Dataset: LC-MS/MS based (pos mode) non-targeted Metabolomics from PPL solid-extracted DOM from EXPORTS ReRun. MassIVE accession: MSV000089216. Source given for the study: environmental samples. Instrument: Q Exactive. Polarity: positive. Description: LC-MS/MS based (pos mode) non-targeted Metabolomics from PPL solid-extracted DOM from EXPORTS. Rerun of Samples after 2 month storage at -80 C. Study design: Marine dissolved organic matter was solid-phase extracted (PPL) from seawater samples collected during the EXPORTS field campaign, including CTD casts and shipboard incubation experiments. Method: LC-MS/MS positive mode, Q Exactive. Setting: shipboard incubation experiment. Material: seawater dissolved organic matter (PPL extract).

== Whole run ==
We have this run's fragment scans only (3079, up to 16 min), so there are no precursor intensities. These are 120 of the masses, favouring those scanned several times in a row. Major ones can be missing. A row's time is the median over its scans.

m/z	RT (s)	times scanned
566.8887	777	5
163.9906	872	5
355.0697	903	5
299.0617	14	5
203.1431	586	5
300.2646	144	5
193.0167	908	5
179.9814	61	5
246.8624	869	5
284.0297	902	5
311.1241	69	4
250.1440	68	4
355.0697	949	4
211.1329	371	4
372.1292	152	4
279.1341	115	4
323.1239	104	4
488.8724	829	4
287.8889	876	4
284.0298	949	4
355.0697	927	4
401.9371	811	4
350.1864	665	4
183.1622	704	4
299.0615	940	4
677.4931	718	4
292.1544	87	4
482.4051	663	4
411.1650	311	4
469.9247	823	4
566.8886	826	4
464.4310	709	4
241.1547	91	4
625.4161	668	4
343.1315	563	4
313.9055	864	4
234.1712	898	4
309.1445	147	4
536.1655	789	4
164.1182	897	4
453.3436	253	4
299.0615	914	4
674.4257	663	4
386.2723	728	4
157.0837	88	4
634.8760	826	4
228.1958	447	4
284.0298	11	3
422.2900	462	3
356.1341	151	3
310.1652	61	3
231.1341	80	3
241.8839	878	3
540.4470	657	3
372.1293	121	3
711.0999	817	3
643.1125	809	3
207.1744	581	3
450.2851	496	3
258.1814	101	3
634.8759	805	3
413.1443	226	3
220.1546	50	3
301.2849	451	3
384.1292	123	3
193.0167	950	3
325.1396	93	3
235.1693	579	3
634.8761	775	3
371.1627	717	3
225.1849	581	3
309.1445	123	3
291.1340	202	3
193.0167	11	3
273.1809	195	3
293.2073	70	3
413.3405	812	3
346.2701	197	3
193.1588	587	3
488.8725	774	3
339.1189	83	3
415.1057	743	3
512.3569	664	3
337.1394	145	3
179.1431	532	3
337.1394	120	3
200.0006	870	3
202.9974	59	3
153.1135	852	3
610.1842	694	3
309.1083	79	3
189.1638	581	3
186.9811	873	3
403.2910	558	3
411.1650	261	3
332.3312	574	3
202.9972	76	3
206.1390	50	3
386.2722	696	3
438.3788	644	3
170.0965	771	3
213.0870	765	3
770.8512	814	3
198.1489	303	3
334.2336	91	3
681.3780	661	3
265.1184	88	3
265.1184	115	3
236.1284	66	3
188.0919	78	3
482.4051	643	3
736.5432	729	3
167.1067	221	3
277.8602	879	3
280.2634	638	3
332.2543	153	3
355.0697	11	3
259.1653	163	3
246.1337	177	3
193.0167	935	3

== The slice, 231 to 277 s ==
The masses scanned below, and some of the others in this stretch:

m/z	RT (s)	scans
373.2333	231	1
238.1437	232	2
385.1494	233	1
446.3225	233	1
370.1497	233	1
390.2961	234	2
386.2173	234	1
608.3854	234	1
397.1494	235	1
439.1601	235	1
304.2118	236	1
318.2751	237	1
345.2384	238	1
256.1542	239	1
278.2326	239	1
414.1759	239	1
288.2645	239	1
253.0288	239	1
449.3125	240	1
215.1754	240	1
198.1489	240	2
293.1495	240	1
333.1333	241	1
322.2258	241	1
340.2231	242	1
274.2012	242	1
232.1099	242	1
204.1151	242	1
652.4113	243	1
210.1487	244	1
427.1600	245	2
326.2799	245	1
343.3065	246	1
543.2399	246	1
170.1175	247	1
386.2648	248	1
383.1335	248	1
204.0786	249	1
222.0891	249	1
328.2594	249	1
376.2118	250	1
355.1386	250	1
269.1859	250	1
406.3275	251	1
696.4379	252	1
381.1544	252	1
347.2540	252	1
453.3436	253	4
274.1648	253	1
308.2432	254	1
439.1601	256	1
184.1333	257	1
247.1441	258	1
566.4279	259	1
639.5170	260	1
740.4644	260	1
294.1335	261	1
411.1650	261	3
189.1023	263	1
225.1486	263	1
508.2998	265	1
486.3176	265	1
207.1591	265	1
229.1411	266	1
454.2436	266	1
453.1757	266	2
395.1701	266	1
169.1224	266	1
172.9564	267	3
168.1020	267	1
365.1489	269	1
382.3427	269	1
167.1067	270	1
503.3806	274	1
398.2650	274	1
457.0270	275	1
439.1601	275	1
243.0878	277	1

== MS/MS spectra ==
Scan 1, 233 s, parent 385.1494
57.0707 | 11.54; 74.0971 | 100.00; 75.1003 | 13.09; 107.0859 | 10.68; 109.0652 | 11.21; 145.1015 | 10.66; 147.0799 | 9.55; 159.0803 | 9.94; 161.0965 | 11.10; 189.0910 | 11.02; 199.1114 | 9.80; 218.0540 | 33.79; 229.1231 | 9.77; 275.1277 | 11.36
Likely formula C18H24O9 ([M+H]+, ion C18H25O9+). Some main peaks are unassigned, so the spectrum may be mixed.

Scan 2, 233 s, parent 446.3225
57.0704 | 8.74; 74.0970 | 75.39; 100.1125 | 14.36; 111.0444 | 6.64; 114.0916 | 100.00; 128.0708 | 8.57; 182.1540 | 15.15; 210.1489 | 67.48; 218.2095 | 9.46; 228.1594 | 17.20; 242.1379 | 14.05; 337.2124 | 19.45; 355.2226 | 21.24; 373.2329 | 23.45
[M+NH4]+ of C22H40N2O6; a weak lead is O=C(O)CCCCCC(=O)NCCCCCCCCNC(=O)CCCCCC(=O)O or something close to it. (p = 0.51).
Assigned peaks:
  228.1594 = C12H22NO3+
  210.1489 = C12H20NO2+
  182.1540 = C11H20NO+
  128.0708 = C6H10NO2+
  114.0916 = C6H12NO+
  111.0444 = C6H7O2+
  100.1125 = C6H14N+
  74.0970 = C4H12N+
  57.0704 = C4H9+

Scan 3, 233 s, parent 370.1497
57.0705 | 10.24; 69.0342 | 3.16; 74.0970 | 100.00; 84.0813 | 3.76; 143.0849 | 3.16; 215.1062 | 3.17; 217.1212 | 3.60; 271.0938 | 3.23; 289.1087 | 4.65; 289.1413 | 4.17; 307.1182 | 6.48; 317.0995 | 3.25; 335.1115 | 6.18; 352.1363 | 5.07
Tentative composition C17H24NO8+. (p = 0.81).
Assigned peaks:
  307.1182 = C16H19O6+
  289.1087 = C16H17O5+
  74.0970 = C4H12N+
  57.0705 = C4H9+

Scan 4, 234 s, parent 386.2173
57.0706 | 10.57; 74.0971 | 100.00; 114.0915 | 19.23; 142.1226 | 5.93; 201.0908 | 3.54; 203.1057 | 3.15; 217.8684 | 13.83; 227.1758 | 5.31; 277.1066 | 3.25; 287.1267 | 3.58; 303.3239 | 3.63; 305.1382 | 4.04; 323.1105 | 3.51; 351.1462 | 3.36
Tentative composition C19H32NO7+. Another ion of the same compound would help confirm this. (p = 0.78).
Assigned peaks:
  305.1382 = C17H21O5+
  142.1226 = C8H16NO+
  114.0915 = C6H12NO+
  74.0971 = C4H12N+
  57.0706 = C4H9+

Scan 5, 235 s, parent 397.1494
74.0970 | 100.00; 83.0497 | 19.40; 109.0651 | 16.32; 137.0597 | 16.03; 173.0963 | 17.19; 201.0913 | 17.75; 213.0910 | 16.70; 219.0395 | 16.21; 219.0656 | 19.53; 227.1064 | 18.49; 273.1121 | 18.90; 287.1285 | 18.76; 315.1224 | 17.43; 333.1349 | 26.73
Likely formula C19H24O9 ([M+H]+, ion C19H25O9+). (p = 0.88).
Assigned peaks:
  333.1349 = C18H21O6+
  287.1285 = C17H19O4+
  273.1121 = C16H17O4+
  227.1064 = C15H15O2+
  219.0656 = C12H11O4+
  213.0910 = C14H13O2+
  201.0913 = C13H13O2+
  173.0963 = C12H13O+
  137.0597 = C8H9O2+
  109.0651 = C7H9O+
  83.0497 = C5H7O+

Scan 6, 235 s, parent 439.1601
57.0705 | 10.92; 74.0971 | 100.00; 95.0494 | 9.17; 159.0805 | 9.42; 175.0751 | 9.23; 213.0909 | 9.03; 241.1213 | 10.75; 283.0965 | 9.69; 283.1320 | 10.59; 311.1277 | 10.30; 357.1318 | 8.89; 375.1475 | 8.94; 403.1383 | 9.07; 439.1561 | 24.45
Tentative composition C21H27O10+. This scan alone may not settle the call. Some main peaks are unassigned, so the spectrum may be mixed.

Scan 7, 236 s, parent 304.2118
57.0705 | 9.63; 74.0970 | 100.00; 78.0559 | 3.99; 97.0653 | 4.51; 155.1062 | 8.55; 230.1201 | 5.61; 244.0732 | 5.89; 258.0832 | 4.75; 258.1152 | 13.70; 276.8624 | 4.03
Tentative formulas, best first: C15H30NO5+ 0.40. Fragments with one fitting formula: 74.0970 C4H12N+.

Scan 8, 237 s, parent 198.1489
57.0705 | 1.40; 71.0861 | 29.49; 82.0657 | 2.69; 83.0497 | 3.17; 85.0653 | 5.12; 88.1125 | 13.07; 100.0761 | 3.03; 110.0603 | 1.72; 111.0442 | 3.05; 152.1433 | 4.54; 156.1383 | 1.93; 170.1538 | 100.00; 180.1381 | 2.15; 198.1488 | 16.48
[M+H-H2O]+ of C11H21NO3; a weak lead is 6-oxo-6-(pentylamino)hexanoic acid, CCCCCNC(=O)CCCCC(=O)O or something close to it. (p = 0.51).
Chance of each structure for C11H21NO3 [M+H-H2O]+:
  6-oxo-6-(pentylamino)hexanoic acid, CCCCCNC(=O)CCCCC(=O)O 0.35
  6-(2-methylbutylamino)-6-oxohexanoic acid, CCC(C)CNC(=O)CCCCC(=O)O 0.16
  6-(3-methylbutylamino)-6-oxohexanoic acid, CC(C)CCNC(=O)CCCCC(=O)O 0.05
  none of these 0.44
Assigned peaks:
  198.1488 = precursor
  170.1538 = C10H20NO+
  152.1433 = C10H18N+
  88.1125 = C5H14N+
  85.0653 = C5H9O+
  71.0861 = C5H11+

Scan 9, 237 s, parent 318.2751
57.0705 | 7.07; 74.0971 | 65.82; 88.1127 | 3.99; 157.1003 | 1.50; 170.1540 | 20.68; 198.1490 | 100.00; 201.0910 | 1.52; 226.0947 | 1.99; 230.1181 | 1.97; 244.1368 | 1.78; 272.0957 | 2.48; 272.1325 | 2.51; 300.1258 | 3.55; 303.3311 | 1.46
Fragments with one fitting formula: 170.1540 C10H20NO+, 74.0971 C4H12N+.

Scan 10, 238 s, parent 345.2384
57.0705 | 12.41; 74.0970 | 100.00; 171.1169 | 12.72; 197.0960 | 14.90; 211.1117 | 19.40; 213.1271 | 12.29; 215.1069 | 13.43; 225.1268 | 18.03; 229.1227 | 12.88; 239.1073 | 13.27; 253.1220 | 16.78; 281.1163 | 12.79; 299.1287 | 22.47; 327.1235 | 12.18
Ion formula C17H33N2O5+; adduct and structure open. This scan alone may not settle the call.

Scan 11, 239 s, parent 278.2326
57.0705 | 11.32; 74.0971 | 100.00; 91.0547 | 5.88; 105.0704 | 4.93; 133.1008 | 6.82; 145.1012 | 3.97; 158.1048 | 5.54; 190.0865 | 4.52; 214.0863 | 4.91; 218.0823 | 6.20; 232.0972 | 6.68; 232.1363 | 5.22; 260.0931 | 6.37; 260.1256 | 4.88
Tentative composition C14H32NO4+. (p = 0.80).
Assigned peaks:
  133.1008 = C10H13+
  105.0704 = C8H9+
  91.0547 = C7H7+
  74.0971 = C4H12N+
  57.0705 = C4H9+

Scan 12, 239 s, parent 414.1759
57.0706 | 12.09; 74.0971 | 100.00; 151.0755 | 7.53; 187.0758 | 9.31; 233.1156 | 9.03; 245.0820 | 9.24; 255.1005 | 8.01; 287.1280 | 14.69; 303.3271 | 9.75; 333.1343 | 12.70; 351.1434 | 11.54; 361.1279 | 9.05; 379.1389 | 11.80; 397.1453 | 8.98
Tentative composition C19H28NO9+. (p = 0.81).
Assigned peaks:
  379.1389 = C19H23O8+
  333.1343 = C18H21O6+
  287.1280 = C17H19O4+
  187.0758 = C12H11O2+
  151.0755 = C9H11O2+
  57.0706 = C4H9+

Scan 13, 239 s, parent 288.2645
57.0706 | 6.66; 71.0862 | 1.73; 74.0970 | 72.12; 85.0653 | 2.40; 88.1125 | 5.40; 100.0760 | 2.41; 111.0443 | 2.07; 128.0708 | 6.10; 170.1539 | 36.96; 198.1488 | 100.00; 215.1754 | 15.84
Tentative formulas, best first: C15H34N3O2+ 0.35. Fragments with one fitting formula: 170.1539 C10H20NO+, 88.1125 C5H14N+, 74.0970 C4H12N+.

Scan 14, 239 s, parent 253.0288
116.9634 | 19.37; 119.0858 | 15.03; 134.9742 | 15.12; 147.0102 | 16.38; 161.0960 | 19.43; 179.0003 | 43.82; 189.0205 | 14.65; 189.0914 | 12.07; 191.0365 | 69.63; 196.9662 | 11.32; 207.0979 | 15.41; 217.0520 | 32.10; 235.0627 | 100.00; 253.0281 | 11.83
Mass differences fit HCl to 217.0520, C4H8 to 196.9662.

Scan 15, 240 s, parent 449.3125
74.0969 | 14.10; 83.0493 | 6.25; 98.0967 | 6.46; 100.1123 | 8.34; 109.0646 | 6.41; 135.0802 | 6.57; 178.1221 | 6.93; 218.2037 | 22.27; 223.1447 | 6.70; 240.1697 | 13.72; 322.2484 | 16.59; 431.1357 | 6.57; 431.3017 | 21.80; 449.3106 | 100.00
Tentative composition C24H41N4O4+. Another ion of the same compound would help confirm this. (p = 0.58).
Assigned peaks:
  449.3106 = precursor
  431.3017 = C24H39N4O3+
  223.1447 = C12H19N2O2+
  218.2037 = C16H26+•
  135.0802 = C9H11O+
  109.0646 = C7H9O+
  100.1123 = C6H14N+
  98.0967 = C6H12N+
  83.0493 = C5H7O+
  74.0969 = C4H12N+

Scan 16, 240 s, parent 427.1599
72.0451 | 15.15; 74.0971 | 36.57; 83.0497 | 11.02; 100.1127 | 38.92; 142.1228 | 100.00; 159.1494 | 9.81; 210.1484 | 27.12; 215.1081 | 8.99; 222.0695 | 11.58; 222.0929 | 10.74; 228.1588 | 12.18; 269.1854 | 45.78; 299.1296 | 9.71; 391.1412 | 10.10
Ion formula C20H27O10+; adduct and structure open. This scan alone may not settle the call. Some main peaks are unassigned, so the spectrum may be mixed.

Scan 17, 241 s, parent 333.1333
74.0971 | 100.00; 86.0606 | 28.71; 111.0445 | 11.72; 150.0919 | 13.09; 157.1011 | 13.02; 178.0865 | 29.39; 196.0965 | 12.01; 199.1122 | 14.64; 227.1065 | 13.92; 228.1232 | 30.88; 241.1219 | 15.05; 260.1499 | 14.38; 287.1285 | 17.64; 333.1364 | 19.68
Tentative composition C18H21O6+. Some main peaks are unassigned, so the spectrum may be mixed.

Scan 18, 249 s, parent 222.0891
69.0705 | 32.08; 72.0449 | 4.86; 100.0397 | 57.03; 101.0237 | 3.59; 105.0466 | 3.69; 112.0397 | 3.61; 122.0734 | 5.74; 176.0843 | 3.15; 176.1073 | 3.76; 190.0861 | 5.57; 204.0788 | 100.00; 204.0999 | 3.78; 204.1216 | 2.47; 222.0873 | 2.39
Likely formula C9H16ClNO3 ([M+H]+, ion C9H17ClNO3+). (p = 0.93). Likely class: Fatty Acyls.
Chance of each structure for C9H16ClNO3 [M+H]+:
  O=C(O)CCC(=O)NCCCCCCl (in silico) 0.21
  none of these 0.79
Assigned peaks:
  222.0873 = precursor
  204.0788 = C9H15ClNO2+
  122.0734 = C5H13ClN+
  100.0397 = C4H6NO2+
  72.0449 = C3H6NO+
  69.0705 = C5H9+

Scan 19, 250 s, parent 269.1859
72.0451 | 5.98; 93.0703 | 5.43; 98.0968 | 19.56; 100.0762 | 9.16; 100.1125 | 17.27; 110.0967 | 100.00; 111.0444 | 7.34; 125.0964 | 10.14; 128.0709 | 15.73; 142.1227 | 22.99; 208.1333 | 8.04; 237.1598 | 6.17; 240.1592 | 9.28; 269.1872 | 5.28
Tentative composition C14H25N2O3+. Another ion of the same compound would help confirm this. (p = 0.84).
Assigned peaks:
  269.1872 = precursor
  240.1592 = C13H22NO3+
  237.1598 = C13H21N2O2+
  208.1333 = C12H18NO2+
  142.1227 = C8H16NO+
  128.0709 = C6H10NO2+
  125.0964 = C8H13O+
  111.0444 = C6H7O2+
  110.0967 = C7H12N+
  100.1125 = C6H14N+
  100.0762 = C5H10NO+
  98.0968 = C6H12N+
  93.0703 = C7H9+
  72.0451 = C3H6NO+

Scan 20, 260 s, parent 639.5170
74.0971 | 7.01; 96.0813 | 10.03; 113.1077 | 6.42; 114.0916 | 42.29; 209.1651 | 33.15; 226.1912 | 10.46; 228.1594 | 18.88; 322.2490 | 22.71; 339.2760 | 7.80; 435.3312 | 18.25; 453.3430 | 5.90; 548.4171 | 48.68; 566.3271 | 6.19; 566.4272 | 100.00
Fragments with one fitting formula: 114.0916 C6H12NO+, 113.1077 C6H13N2+, 96.0813 C6H10N+.

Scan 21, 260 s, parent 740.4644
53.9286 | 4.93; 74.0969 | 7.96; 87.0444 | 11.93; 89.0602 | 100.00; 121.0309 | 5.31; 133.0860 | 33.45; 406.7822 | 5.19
Likely HO-PEG16-OH, OCCOCCOCCOCCOCCOCCOCCOCCOCCOCCOCCOCCOCCOCCOCCOCCO (C32H66O17, [M+NH4]+). (p = 0.82). Likely class: Organooxygen compounds.
Chance of each structure for C32H66O17 [M+NH4]+:
  HO-PEG16-OH, OCCOCCOCCOCCOCCOCCOCCOCCOCCOCCOCCOCCOCCOCCOCCOCCO 0.82
  none of these 0.18
Assigned peaks:
  133.0860 = C6H13O3+ (piece *CCOCCOCCO)
  89.0602 = C4H9O2+ (piece *CCOCCO)
  87.0444 = C4H7O2+

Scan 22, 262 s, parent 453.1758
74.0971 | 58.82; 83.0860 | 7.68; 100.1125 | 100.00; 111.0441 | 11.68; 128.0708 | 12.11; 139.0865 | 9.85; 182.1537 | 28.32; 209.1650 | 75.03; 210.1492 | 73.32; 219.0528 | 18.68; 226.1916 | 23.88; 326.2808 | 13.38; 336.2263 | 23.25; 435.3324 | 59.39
Tentative composition C22H29O10+. This scan alone may not settle the call. Some main peaks are unassigned, so the spectrum may be mixed.

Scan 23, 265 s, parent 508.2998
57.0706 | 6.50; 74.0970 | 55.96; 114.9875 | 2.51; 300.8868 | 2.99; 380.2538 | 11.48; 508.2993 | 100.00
Likely formula C24H43N3O7 ([M+Na]+, ion C24H43N3NaO7+). (p = 0.83). Likely class: Carboxylic acids and derivatives. Another ion of the same compound would help confirm this.
Assigned peaks:
  508.2993 = precursor
  380.2538 = C18H35N3NaO4+
  74.0970 = C4H12N+
  57.0706 = C4H9+

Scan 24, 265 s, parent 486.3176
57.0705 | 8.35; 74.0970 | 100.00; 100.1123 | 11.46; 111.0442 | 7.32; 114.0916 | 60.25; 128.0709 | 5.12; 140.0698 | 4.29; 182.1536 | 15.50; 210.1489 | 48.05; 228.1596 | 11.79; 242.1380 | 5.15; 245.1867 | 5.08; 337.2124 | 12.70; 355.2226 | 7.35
Comes out with scan 23, and together they fit one molecule, C24H43N3O7, as [M+Na]+ there and [M+H]+ here. Tentatively O=C(O)CCCCCNC(=O)CCCCCNC(=O)CCCCCNC(=O)CCCCC(=O)O (C24H43N3O7, [M+H]+). (p = 0.52). Likely class: Carboxylic acids and derivatives.
Chance of each structure for C24H43N3O7 [M+H]+:
  O=C(O)CCCCCNC(=O)CCCCCNC(=O)CCCCCNC(=O)CCCCC(=O)O 0.52
  O=C(O)CCCCCNC(=O)CCCCC(=O)NCCCCCCNC(=O)CCCCC(=O)O (in silico) 0.03
  none of these 0.45
Assigned peaks:
  355.2226 = C18H31N2O5+
  337.2124 = C18H29N2O4+
  245.1867 = C12H25N2O3+
  228.1596 = C12H22NO3+
  210.1489 = C12H20NO2+
  182.1536 = C11H20NO+
  128.0709 = C6H10NO2+
  114.0916 = C6H12NO+
  111.0442 = C6H7O2+
  100.1123 = C6H14N+
  74.0970 = C4H12N+
  57.0705 = C4H9+

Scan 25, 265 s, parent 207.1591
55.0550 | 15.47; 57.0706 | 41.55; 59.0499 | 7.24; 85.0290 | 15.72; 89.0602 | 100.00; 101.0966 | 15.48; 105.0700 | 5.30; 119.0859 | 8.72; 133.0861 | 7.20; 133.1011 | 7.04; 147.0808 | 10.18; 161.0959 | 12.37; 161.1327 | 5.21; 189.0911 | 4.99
Likely Triethylene glycol monobutyl ether, CCCCOCCOCCOCCO or a close isomer (C10H22O4, [M+H]+). (p = 0.74).
Chance of each structure for C10H22O4 [M+H]+:
  Triethylene glycol monobutyl ether, CCCCOCCOCCOCCO 0.50
  none of these 0.50
Assigned peaks:
  133.0861 = C6H13O3+
  119.0859 = C9H11+
  105.0700 = C8H9+
  101.0966 = C6H13O+
  89.0602 = C4H9O2+
  85.0290 = C4H5O2+
  59.0499 = C3H7O+
  57.0706 = C4H9+
  55.0550 = C4H7+

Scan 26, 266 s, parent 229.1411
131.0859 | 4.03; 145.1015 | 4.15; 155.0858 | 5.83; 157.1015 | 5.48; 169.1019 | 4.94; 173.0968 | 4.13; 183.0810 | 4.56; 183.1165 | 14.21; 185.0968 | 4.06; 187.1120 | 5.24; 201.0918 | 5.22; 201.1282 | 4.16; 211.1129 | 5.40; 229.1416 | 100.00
Elutes with scan 25, and the two masses fit one molecule, C10H22O4, as [M+H]+ there and [M+Na]+ here. The ion is then C10H22NaO4+.

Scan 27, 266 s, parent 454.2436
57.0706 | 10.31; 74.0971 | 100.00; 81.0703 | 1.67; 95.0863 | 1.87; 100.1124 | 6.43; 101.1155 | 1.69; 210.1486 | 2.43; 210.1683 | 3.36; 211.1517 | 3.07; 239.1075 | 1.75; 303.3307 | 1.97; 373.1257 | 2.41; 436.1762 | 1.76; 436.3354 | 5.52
Tentative formulas, best first: C23H36NO8+ 0.49. Fragments with one fitting formula: 100.1124 C6H14N+, 74.0971 C4H12N+.

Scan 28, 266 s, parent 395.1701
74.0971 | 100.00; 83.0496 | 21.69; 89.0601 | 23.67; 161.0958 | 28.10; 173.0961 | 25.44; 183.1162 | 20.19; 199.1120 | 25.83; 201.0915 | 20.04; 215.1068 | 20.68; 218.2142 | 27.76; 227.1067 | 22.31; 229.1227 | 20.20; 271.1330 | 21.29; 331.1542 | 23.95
Tentative composition C20H27O8+. (p = 0.84).
Assigned peaks:
  331.1542 = C19H23O5+
  271.1330 = C17H19O3+
  229.1227 = C15H17O2+
  227.1067 = C15H15O2+
  215.1068 = C14H15O2+
  201.0915 = C13H13O2+
  199.1120 = C14H15O+
  173.0961 = C12H13O+
  161.0958 = C11H13O+
  89.0601 = C4H9O2+
  83.0496 = C5H7O+

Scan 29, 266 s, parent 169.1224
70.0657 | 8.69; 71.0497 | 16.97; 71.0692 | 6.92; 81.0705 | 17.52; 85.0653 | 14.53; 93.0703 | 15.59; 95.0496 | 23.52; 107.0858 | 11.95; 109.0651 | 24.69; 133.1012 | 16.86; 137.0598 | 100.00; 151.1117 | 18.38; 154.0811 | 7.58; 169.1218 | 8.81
Likely formula C10H16O2 ([M+H]+, ion C10H17O2+). (p = 0.93).
Assigned peaks:
  169.1218 = precursor
  151.1117 = C10H15O+
  133.1012 = C10H13+
  109.0651 = C7H9O+
  107.0858 = C8H11+
  95.0496 = C6H7O+
  93.0703 = C7H9+
  85.0653 = C5H9O+
  81.0705 = C6H9+
  71.0497 = C4H7O+

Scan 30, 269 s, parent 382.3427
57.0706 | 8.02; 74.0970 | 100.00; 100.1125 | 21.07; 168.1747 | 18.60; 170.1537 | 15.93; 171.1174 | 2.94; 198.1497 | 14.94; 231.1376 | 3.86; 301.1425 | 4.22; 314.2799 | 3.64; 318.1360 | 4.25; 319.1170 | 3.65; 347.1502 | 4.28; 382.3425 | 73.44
Likely formula C22H43N3O2 ([M+H]+, ion C22H44N3O2+). (p = 0.71).
Assigned peaks:
  382.3425 = precursor
  198.1497 = C11H20NO2+
  170.1537 = C10H20NO+
  168.1747 = C11H22N+
  100.1125 = C6H14N+
  74.0970 = C4H12N+
  57.0706 = C4H9+

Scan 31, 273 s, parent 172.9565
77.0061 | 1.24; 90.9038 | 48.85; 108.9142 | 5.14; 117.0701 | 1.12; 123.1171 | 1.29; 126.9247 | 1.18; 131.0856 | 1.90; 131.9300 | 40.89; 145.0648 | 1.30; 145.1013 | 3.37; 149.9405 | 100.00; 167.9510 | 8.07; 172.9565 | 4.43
Reads as inorganic or metal-containing ion. (p = 0.80)

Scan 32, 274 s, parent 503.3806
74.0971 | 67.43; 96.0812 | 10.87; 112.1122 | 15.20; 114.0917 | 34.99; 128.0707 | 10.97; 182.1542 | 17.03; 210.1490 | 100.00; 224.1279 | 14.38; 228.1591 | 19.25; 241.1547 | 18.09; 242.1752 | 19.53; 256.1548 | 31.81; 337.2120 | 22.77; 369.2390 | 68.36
Fragments with one fitting formula: 128.0707 C6H10NO2+, 114.0917 C6H12NO+, 112.1122 C7H14N+, 96.0812 C6H10N+.

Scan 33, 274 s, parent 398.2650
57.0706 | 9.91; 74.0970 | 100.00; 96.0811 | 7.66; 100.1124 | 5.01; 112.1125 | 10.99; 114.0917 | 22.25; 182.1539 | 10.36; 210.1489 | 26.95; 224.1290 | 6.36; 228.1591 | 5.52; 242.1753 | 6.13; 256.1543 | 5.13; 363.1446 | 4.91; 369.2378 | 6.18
Tentative composition C20H36N3O5+. (p = 0.84).
Assigned peaks:
  256.1543 = C13H22NO4+
  242.1753 = C13H24NO3+
  228.1591 = C12H22NO3+
  224.1290 = C12H18NO3+
  210.1489 = C12H20NO2+
  182.1539 = C11H20NO+
  114.0917 = C6H12NO+
  112.1125 = C7H14N+
  100.1124 = C6H14N+
  96.0811 = C6H10N+
  74.0970 = C4H12N+
  57.0706 = C4H9+

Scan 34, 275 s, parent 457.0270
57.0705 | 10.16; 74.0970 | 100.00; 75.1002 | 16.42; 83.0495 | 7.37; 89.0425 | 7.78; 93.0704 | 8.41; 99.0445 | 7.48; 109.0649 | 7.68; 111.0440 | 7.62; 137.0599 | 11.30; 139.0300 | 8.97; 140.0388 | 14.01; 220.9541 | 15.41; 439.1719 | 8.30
Fragments with one fitting formula: 137.0599 C8H9O2+, 111.0440 C6H7O2+, 109.0649 C7H9O+, 99.0445 C5H7O2+, 93.0704 C7H9+, 83.0495 C5H7O+, 74.0970 C4H12N+, 57.0705 C4H9+.

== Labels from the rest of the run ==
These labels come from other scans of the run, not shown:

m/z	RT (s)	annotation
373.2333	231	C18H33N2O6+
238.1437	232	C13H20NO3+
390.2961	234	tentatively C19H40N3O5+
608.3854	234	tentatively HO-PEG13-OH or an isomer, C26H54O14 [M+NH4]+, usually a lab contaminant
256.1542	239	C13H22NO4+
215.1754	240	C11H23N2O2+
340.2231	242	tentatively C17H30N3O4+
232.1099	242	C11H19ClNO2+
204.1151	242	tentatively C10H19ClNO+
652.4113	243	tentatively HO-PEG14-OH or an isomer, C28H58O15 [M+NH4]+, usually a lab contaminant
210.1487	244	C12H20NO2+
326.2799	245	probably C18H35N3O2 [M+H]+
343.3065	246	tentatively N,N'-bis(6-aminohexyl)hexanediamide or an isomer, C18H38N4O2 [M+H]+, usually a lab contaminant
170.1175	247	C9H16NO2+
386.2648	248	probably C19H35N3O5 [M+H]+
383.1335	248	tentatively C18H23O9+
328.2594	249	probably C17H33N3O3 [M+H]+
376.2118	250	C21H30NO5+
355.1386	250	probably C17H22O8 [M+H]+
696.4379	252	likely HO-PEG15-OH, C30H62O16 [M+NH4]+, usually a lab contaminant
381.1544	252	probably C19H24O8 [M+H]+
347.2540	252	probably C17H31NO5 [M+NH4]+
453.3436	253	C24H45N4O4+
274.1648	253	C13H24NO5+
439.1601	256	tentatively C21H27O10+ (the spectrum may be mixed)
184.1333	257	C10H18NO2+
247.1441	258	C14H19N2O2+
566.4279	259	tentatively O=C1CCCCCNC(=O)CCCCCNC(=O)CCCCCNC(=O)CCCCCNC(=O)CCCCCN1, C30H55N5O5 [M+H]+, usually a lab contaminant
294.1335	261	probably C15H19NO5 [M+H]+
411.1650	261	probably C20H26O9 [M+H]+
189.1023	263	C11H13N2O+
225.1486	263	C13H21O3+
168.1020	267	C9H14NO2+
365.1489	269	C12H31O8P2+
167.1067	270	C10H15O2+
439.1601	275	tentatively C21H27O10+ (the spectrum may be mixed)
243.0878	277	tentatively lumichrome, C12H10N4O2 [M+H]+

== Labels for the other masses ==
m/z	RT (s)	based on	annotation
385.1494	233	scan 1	probably C18H24O9 [M+H]+ (the spectrum may be mixed)
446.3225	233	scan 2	tentatively O=C(O)CCCCCC(=O)NCCCCCCCCNC(=O)CCCCCC(=O)O or an isomer, C22H40N2O6 [M+NH4]+
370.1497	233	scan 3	tentatively C17H24NO8+
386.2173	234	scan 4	tentatively C19H32NO7+
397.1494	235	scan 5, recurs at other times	probably C19H24O9 [M+H]+ (perhaps background, or a peak's tail)
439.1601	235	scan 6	tentatively C21H27O10+ (the spectrum may be mixed)
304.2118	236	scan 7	unknown
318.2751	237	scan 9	unknown
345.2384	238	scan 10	probably C17H33N2O5+
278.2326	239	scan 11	tentatively C14H32NO4+
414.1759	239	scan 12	tentatively C19H28NO9+
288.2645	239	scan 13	unknown
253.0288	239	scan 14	unknown
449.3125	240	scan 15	tentatively C24H41N4O4+
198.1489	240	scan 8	tentatively 6-oxo-6-(pentylamino)hexanoic acid or an isomer, C11H21NO3 [M+H-H2O]+
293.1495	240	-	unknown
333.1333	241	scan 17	tentatively C18H21O6+ (the spectrum may be mixed)
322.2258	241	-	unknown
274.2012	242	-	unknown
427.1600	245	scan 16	probably C20H27O10+ (the spectrum may be mixed)
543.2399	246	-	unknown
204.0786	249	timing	probably [M+H-H2O]+ of the molecule that gives 222.0891 (C9H16ClNO3)
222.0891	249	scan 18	probably C9H16ClNO3 [M+H]+
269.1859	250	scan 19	tentatively C14H25N2O3+
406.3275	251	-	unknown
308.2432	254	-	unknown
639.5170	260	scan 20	unknown
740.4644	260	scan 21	likely HO-PEG16-OH, C32H66O17 [M+NH4]+, usually a lab contaminant
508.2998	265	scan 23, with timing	probably [M+Na]+ of the molecule that gives 486.3176 (C24H43N3O7), usually a lab contaminant
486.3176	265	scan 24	tentatively O=C(O)CCCCCNC(=O)CCCCCNC(=O)CCCCCNC(=O)CCCCC(=O)O, C24H43N3O7 [M+H]+, usually a lab contaminant
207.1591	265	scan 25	likely Triethylene glycol monobutyl ether or an isomer, C10H22O4 [M+H]+, usually a lab contaminant
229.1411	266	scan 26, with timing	probably [M+Na]+ of the molecule that gives 207.1591 (likely Triethylene glycol monobutyl ether or an isomer), usually a lab contaminant
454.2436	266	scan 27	unknown
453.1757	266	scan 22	tentatively C22H29O10+ (the spectrum may be mixed)
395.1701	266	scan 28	tentatively C20H27O8+
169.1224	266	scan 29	probably C10H16O2 [M+H]+
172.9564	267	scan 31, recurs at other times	probably an inorganic or metal-containing ion (perhaps background, or a peak's tail)
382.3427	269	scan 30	probably C22H43N3O2 [M+H]+
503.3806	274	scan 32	unknown
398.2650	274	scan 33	tentatively C20H36N3O5+
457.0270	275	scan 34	unknown

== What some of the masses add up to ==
- At 249 s, 2 masses probably come from one molecule, C9H16ClNO3: 222.0891 [M+H]+ and 204.0786 [M+H-H2O]+.
- At 265 s, 2 masses probably come from one molecule, tentatively O=C(O)CCCCCNC(=O)CCCCCNC(=O)CCCCCNC(=O)CCCCC(=O)O (C24H43N3O7), usually a lab contaminant: 486.3176 [M+H]+ and 508.2998 [M+Na]+.
- At 265 s, 2 masses probably come from one molecule, likely Triethylene glycol monobutyl ether or an isomer (C10H22O4), usually a lab contaminant: 207.1591 [M+H]+ and 229.1411 [M+Na]+.